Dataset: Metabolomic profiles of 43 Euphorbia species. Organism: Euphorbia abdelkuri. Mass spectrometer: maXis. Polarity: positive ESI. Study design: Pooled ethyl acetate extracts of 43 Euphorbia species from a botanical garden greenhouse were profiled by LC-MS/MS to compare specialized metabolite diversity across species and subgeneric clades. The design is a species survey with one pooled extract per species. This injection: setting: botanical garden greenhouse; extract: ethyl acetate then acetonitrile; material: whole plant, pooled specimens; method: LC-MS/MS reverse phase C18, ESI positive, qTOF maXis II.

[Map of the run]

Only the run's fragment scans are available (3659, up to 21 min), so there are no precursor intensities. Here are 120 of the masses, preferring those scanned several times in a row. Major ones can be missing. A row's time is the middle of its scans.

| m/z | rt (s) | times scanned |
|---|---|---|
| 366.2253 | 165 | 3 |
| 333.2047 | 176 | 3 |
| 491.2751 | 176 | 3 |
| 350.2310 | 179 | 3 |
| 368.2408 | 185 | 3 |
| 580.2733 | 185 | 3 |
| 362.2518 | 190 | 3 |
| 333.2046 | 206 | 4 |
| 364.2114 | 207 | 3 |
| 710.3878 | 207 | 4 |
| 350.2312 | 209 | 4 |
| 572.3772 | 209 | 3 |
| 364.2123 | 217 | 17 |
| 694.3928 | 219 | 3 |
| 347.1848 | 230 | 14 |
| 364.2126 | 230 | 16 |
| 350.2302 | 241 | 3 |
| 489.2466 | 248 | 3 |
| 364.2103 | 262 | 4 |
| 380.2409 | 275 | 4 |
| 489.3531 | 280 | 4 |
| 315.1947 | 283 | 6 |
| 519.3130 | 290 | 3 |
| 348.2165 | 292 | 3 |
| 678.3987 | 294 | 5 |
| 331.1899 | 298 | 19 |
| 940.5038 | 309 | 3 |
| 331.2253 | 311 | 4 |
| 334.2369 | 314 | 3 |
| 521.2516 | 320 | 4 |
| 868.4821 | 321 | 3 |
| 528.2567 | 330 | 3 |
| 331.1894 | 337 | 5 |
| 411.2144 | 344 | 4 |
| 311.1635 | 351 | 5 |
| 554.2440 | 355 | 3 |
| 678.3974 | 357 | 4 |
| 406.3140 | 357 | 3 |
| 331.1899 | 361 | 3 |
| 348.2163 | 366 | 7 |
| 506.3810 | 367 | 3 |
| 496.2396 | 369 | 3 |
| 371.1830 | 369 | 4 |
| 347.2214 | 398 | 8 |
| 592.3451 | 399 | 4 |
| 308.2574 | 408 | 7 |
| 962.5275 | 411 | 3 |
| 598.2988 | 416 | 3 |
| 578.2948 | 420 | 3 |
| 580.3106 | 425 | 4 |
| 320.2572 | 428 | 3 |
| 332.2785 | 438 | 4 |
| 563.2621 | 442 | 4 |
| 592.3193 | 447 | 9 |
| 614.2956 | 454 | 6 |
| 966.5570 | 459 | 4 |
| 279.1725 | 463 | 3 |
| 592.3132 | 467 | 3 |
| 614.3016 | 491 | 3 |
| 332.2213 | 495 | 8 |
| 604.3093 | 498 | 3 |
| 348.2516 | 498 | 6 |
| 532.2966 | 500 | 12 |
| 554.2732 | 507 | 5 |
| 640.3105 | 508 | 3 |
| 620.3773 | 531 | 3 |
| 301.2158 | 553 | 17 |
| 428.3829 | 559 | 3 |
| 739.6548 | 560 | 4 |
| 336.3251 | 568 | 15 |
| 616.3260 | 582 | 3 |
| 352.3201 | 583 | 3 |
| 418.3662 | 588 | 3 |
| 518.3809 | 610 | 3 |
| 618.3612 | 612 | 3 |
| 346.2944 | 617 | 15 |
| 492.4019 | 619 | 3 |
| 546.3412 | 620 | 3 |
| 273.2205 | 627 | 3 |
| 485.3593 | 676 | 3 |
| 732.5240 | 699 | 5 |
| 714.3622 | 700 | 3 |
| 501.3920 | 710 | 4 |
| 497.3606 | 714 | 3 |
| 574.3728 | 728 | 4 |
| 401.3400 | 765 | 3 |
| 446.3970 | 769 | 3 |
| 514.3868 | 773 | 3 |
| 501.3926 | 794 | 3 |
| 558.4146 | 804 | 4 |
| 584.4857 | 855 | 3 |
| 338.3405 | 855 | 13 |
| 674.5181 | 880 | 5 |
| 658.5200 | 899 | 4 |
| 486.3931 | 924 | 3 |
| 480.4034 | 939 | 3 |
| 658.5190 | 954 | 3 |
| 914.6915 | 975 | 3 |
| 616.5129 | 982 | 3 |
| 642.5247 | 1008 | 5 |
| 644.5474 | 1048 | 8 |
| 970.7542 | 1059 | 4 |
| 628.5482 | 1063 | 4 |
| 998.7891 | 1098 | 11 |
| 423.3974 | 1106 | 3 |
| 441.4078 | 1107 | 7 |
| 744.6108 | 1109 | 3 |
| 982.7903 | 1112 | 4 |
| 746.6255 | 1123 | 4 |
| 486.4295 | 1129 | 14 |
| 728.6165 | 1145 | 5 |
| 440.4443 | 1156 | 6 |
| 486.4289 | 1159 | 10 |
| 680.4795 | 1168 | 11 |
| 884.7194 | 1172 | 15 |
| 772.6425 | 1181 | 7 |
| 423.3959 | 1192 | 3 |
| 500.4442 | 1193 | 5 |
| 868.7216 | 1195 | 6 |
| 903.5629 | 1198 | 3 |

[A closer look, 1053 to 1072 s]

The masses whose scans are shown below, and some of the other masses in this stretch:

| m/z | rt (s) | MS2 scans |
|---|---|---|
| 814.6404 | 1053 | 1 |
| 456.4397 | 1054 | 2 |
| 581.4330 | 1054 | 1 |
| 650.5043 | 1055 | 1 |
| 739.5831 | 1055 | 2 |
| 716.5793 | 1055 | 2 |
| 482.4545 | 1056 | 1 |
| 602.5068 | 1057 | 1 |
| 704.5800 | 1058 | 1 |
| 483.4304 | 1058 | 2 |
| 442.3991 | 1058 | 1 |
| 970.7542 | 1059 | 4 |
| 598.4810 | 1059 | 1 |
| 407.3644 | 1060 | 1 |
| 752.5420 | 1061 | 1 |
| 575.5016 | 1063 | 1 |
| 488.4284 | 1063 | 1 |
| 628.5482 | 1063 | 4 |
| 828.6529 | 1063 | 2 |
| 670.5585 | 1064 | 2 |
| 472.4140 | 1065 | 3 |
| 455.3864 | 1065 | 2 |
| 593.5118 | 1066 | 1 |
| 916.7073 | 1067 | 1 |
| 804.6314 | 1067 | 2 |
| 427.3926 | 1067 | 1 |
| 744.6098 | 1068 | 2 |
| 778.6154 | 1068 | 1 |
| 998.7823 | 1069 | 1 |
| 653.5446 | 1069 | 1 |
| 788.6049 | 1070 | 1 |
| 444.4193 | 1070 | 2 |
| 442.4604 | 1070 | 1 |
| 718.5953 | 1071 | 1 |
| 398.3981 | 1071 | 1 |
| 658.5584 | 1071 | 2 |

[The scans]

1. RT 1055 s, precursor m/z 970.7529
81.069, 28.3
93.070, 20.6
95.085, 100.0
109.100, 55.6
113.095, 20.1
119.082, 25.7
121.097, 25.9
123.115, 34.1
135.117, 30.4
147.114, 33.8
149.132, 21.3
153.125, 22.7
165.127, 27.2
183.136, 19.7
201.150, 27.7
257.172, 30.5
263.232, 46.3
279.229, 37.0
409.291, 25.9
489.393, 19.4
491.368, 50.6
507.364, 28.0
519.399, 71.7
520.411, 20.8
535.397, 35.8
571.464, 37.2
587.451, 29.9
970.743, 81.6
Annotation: Low-mass fragments fit 123.115 C9H15+, 95.085 C7H11+, 93.070 C7H9+, 81.069 C6H9+.

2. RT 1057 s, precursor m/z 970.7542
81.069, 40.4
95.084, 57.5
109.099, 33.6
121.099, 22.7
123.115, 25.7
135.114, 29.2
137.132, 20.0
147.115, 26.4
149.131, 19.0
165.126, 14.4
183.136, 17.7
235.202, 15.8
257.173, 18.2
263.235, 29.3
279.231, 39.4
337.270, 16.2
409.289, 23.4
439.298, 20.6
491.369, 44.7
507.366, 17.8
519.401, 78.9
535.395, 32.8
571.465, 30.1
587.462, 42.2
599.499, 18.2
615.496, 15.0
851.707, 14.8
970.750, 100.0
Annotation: Low-mass fragments fit 137.132 C10H17+, 95.084 C7H11+, 81.069 C6H9+.

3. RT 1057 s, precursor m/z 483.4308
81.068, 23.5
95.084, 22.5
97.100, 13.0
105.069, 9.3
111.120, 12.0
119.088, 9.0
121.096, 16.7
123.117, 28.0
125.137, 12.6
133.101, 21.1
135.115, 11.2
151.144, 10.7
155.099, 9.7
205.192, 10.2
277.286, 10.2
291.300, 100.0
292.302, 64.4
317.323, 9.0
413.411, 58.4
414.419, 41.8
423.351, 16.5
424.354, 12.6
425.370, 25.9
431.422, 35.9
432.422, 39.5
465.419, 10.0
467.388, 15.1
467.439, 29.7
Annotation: Neutral losses: H2O to 465.419. Low-mass fragments fit 135.115 C10H15+, 133.101 C10H13+, 123.117 C9H15+, 105.069 C8H9+.

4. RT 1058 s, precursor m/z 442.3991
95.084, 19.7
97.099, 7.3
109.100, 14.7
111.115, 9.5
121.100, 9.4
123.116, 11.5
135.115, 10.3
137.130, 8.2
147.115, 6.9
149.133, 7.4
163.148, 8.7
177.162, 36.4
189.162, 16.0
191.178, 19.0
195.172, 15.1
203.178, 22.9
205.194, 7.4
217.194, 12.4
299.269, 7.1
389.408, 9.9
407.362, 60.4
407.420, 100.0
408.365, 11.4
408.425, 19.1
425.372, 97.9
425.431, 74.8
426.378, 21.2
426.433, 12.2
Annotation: Neutral losses: NH3 to 425.372, H2O + NH3 to 407.362. Low-mass fragments fit 123.116 C9H15+, 111.115 C8H15+, 109.100 C8H13+, 95.084 C7H11+.

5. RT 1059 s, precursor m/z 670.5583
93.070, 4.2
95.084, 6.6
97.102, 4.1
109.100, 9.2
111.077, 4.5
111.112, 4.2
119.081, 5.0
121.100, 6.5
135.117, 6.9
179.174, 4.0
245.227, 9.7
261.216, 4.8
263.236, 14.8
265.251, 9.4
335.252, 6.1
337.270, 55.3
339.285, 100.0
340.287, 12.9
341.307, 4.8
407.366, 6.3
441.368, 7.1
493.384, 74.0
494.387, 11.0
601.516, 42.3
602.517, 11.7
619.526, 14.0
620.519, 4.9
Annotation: Composition C39H76NO7+; not identified further. A better scan would help confirm this. Some main peaks are unassigned, so the spectrum may be mixed.

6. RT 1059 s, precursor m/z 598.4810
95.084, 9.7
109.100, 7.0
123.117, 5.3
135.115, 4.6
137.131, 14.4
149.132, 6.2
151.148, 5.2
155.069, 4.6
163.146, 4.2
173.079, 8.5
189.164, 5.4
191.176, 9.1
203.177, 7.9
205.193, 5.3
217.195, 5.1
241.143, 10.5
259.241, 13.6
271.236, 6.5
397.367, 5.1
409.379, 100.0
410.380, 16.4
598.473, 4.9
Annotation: Likely formula C38H60O4 ([M+NH4]+, ion C38H64NO4+). Estimated probability 0.89.
Fragment ions: 109.100: C8H13+; 123.117: C9H15+; 137.131: C10H17+; 155.069: C8H11O3+; 173.079: C8H13O4+; 205.193: C15H25+; 241.143: C13H21O4+; 259.241: C19H31+; 397.367: C25H49O3+; 409.379: C30H49+ loss of C8H15NO4; 598.473: C38H64NO4+ precursor

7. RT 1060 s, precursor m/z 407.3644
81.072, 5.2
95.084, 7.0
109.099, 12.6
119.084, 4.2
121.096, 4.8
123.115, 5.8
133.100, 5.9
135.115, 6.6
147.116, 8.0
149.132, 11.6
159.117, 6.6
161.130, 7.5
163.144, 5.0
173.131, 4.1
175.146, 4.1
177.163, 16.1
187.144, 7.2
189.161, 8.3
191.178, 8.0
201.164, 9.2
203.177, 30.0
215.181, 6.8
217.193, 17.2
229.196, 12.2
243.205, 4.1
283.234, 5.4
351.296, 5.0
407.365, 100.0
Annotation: Composition C30H47+; not identified further. Possibly formed in the source. Estimated probability 0.92.
Fragment ions: 95.084: C7H11+; 119.084: C9H11+; 133.100: C10H13+; 147.116: C11H15+; 161.130: C12H17+; 173.131: C13H17+; 175.146: C13H19+; 177.163: C13H21+; 203.177: C15H23+; 217.193: C16H25+ loss of C14H22; 407.365: C30H47+ precursor

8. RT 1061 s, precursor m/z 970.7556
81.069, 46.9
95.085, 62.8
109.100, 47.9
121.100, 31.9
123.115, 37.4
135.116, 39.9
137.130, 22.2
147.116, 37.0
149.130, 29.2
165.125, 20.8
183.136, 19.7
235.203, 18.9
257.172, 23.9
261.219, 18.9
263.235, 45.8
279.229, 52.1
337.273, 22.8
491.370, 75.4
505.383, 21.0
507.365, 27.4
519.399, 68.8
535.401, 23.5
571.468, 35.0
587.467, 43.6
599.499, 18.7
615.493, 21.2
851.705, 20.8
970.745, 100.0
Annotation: Low-mass fragments fit 147.116 C11H15+, 135.116 C10H15+, 95.085 C7H11+, 81.069 C6H9+.

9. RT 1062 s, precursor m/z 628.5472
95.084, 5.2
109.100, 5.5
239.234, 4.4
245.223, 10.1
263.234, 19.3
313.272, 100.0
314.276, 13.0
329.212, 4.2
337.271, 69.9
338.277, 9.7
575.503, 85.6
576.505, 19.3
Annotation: Ion formula probably C37H74NO6+.
Fragment ions: 109.100: C8H13+; 313.272: C19H37O3+; 337.271: C21H37O3+

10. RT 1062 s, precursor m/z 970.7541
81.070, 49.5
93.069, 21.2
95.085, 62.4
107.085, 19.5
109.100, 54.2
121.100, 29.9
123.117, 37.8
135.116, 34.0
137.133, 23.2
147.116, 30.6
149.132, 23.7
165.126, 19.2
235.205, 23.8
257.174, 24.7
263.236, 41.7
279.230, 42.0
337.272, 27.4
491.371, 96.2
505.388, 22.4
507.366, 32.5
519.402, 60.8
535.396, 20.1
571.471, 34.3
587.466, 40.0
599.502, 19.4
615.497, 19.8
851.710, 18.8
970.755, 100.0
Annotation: Low-mass fragments fit 165.126 C11H17O+, 147.116 C11H15+, 135.116 C10H15+, 109.100 C8H13+, 107.085 C8H11+, 95.085 C7H11+, 93.069 C7H9+.

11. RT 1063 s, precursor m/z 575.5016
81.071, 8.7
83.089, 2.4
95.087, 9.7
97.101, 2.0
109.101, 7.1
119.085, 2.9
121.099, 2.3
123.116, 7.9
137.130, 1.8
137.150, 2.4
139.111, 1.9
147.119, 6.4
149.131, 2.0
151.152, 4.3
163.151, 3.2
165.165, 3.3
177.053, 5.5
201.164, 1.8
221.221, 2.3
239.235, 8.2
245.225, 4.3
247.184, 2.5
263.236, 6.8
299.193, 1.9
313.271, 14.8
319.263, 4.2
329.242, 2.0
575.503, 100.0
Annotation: Low-mass fragments fit 139.111 C9H15O+, 123.116 C9H15+, 119.085 C9H11+, 109.101 C8H13+, 97.101 C7H13+.

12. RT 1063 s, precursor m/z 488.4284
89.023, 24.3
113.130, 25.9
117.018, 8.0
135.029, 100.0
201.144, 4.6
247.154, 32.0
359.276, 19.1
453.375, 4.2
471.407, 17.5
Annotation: Low-mass fragments fit 117.018 C4H5O4+, 89.023 C3H5O3+.

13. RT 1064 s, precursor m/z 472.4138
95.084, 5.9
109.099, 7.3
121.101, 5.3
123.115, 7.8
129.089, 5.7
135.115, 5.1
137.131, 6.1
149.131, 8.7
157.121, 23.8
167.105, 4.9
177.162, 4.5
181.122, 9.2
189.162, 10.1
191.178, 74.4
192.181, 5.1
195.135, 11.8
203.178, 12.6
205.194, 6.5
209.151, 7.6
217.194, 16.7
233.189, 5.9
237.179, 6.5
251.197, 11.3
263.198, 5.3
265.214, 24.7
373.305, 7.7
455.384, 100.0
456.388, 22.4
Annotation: Ion formula probably C31H54NO2+. Estimated probability 0.52.
Fragment ions: 95.084: C7H11+; 123.115: C9H15+; 137.131: C10H17+; 157.121: C9H17O2+; 167.105: C10H15O2+; 177.162: C13H21+; 189.162: C14H21+; 203.178: C15H23+; 205.194: C15H25+; 217.194: C16H25+; 233.189: C16H25O+; 263.198: C17H27O2+; 265.214: C17H29O2+; 455.384: C31H51O2+ loss of NH3

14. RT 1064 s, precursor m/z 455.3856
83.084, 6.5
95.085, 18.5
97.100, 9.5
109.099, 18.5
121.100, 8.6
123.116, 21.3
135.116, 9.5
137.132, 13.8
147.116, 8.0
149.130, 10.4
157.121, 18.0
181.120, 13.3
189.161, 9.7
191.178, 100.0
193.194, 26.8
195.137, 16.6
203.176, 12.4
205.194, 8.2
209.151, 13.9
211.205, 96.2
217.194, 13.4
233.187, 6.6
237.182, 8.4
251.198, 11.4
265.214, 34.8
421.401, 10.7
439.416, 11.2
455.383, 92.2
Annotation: Composition C31H51O2+; not identified further. Estimated probability 0.99.
Fragment ions: 95.085: C7H11+; 97.100: C7H13+; 123.116: C9H15+; 135.116: C10H15+; 137.132: C10H17+; 147.116: C11H15+; 157.121: C9H17O2+; 181.120: C11H17O2+; 193.194: C14H25+; 195.137: C12H19O2+; 205.194: C15H25+; 209.151: C13H21O2+; 211.205: C14H27O+; 217.194: C16H25+; 233.187: C16H25O+; 251.198: C16H27O2+; 265.214: C17H29O2+ loss of C14H22; 455.383: C31H51O2+ precursor

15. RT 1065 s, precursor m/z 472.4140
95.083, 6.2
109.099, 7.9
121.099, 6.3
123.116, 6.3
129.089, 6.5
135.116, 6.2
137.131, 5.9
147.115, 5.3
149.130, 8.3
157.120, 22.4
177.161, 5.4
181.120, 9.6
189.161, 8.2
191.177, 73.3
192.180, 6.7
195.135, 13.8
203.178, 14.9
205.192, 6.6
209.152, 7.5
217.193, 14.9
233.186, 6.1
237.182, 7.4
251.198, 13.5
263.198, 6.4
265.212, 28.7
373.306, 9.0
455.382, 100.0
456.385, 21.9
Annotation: Low-mass fragments fit 137.131 C10H17+, 135.116 C10H15+, 123.116 C9H15+.

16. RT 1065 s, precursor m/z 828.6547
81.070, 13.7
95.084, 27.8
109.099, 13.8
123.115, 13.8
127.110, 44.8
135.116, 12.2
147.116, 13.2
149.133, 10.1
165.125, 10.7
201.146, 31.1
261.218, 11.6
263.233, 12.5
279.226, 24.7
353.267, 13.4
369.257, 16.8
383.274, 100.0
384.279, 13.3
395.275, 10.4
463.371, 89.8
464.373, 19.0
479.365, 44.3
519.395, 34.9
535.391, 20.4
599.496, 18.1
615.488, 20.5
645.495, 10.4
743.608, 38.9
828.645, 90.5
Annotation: Low-mass fragments fit 147.116 C11H15+, 135.116 C10H15+.

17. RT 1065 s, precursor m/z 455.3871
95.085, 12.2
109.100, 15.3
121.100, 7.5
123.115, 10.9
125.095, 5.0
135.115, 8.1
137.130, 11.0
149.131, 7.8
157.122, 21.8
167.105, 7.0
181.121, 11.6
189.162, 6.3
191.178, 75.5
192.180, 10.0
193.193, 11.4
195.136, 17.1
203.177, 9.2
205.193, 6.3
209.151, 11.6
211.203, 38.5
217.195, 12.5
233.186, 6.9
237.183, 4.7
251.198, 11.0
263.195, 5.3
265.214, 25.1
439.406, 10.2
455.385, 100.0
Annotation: Composition C31H51O2+; not identified further. Estimated probability 0.99.
Fragment ions: 95.085: C7H11+; 109.100: C8H13+; 125.095: C8H13O+; 157.122: C9H17O2+; 167.105: C10H15O2+; 181.121: C11H17O2+; 189.162: C14H21+; 193.193: C14H25+; 195.136: C12H19O2+; 205.193: C15H25+; 211.203: C14H27O+; 217.195: C16H25+; 237.183: C15H25O2+; 251.198: C16H27O2+; 265.214: C17H29O2+ loss of C14H22; 455.385: C31H51O2+ precursor

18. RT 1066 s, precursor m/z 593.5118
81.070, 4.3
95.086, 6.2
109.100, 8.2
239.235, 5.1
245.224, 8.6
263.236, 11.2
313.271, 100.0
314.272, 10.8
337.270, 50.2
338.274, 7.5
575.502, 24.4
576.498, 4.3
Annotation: Ion formula probably C37H69O5+.
Fragment ions: 81.070: C6H9+; 95.086: C7H11+; 109.100: C8H13+; 239.235: C16H31O+; 245.224: C18H29+; 263.236: C18H31O+; 313.271: C19H37O3+; 337.270: C21H37O3+

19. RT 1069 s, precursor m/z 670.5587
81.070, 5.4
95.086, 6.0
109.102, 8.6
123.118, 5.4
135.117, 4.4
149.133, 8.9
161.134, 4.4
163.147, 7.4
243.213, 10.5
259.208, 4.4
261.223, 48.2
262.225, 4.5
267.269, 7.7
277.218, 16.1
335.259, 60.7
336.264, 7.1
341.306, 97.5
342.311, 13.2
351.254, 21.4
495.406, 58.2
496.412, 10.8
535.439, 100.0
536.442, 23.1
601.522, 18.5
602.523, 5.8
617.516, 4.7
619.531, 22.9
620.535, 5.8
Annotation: Composition C39H76NO7+; not identified further. Estimated probability 0.97.
Fragment ions: 81.070: C6H9+; 135.117: C10H15+; 163.147: C12H19+; 335.259: C24H33N+•; 341.306: C24H39N+•; 351.254: C24H33NO+•

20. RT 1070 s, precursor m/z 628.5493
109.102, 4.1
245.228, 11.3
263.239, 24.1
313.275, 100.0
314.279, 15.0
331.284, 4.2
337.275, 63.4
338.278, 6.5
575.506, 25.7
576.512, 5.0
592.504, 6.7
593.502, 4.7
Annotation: Composition C37H74NO6+; not identified further. Estimated probability 0.99.
Fragment ions: 313.275: C22H35N+•; 331.284: C19H39O4+; 337.275: C24H35N+•

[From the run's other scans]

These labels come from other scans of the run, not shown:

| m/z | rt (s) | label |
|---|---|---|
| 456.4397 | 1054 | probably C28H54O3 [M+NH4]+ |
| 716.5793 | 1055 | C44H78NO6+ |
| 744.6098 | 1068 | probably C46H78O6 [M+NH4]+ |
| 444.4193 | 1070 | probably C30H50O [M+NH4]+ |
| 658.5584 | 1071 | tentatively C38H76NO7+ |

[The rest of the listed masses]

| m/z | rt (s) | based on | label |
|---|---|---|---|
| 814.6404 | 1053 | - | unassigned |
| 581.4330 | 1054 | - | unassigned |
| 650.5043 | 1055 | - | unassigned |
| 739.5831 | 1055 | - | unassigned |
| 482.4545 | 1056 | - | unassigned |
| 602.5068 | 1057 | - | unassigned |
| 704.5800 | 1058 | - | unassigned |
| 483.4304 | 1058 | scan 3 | unassigned |
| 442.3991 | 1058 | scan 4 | unassigned |
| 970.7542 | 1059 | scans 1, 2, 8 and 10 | unassigned |
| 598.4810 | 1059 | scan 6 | probably C38H60O4 [M+NH4]+ |
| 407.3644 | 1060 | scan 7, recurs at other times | probably C30H47+ (perhaps background, or a peak's tail) |
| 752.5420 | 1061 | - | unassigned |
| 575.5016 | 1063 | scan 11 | unassigned |
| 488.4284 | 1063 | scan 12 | unassigned |
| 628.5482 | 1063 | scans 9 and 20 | tentatively C37H74NO6+ |
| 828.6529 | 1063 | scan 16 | unassigned |
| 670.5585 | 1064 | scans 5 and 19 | probably C39H76NO7+ (the spectrum may be mixed) |
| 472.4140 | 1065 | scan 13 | tentatively C31H54NO2+ |
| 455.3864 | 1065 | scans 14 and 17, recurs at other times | C31H51O2+ (perhaps background, or a peak's tail) |
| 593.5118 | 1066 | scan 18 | tentatively C37H69O5+ |
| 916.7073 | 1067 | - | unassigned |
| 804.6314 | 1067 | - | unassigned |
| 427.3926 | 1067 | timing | probably [M+H]+ of the molecule that gives 444.4193 (C30H50O) |
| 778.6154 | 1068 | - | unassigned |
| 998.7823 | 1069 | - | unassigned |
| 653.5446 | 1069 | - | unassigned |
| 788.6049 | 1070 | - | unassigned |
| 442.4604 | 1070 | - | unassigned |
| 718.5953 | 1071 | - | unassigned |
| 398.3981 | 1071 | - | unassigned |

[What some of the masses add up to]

- At 1070 s, 2 masses probably come from one molecule, C30H50O: 444.4193 [M+NH4]+ and 427.3926 [M+H]+.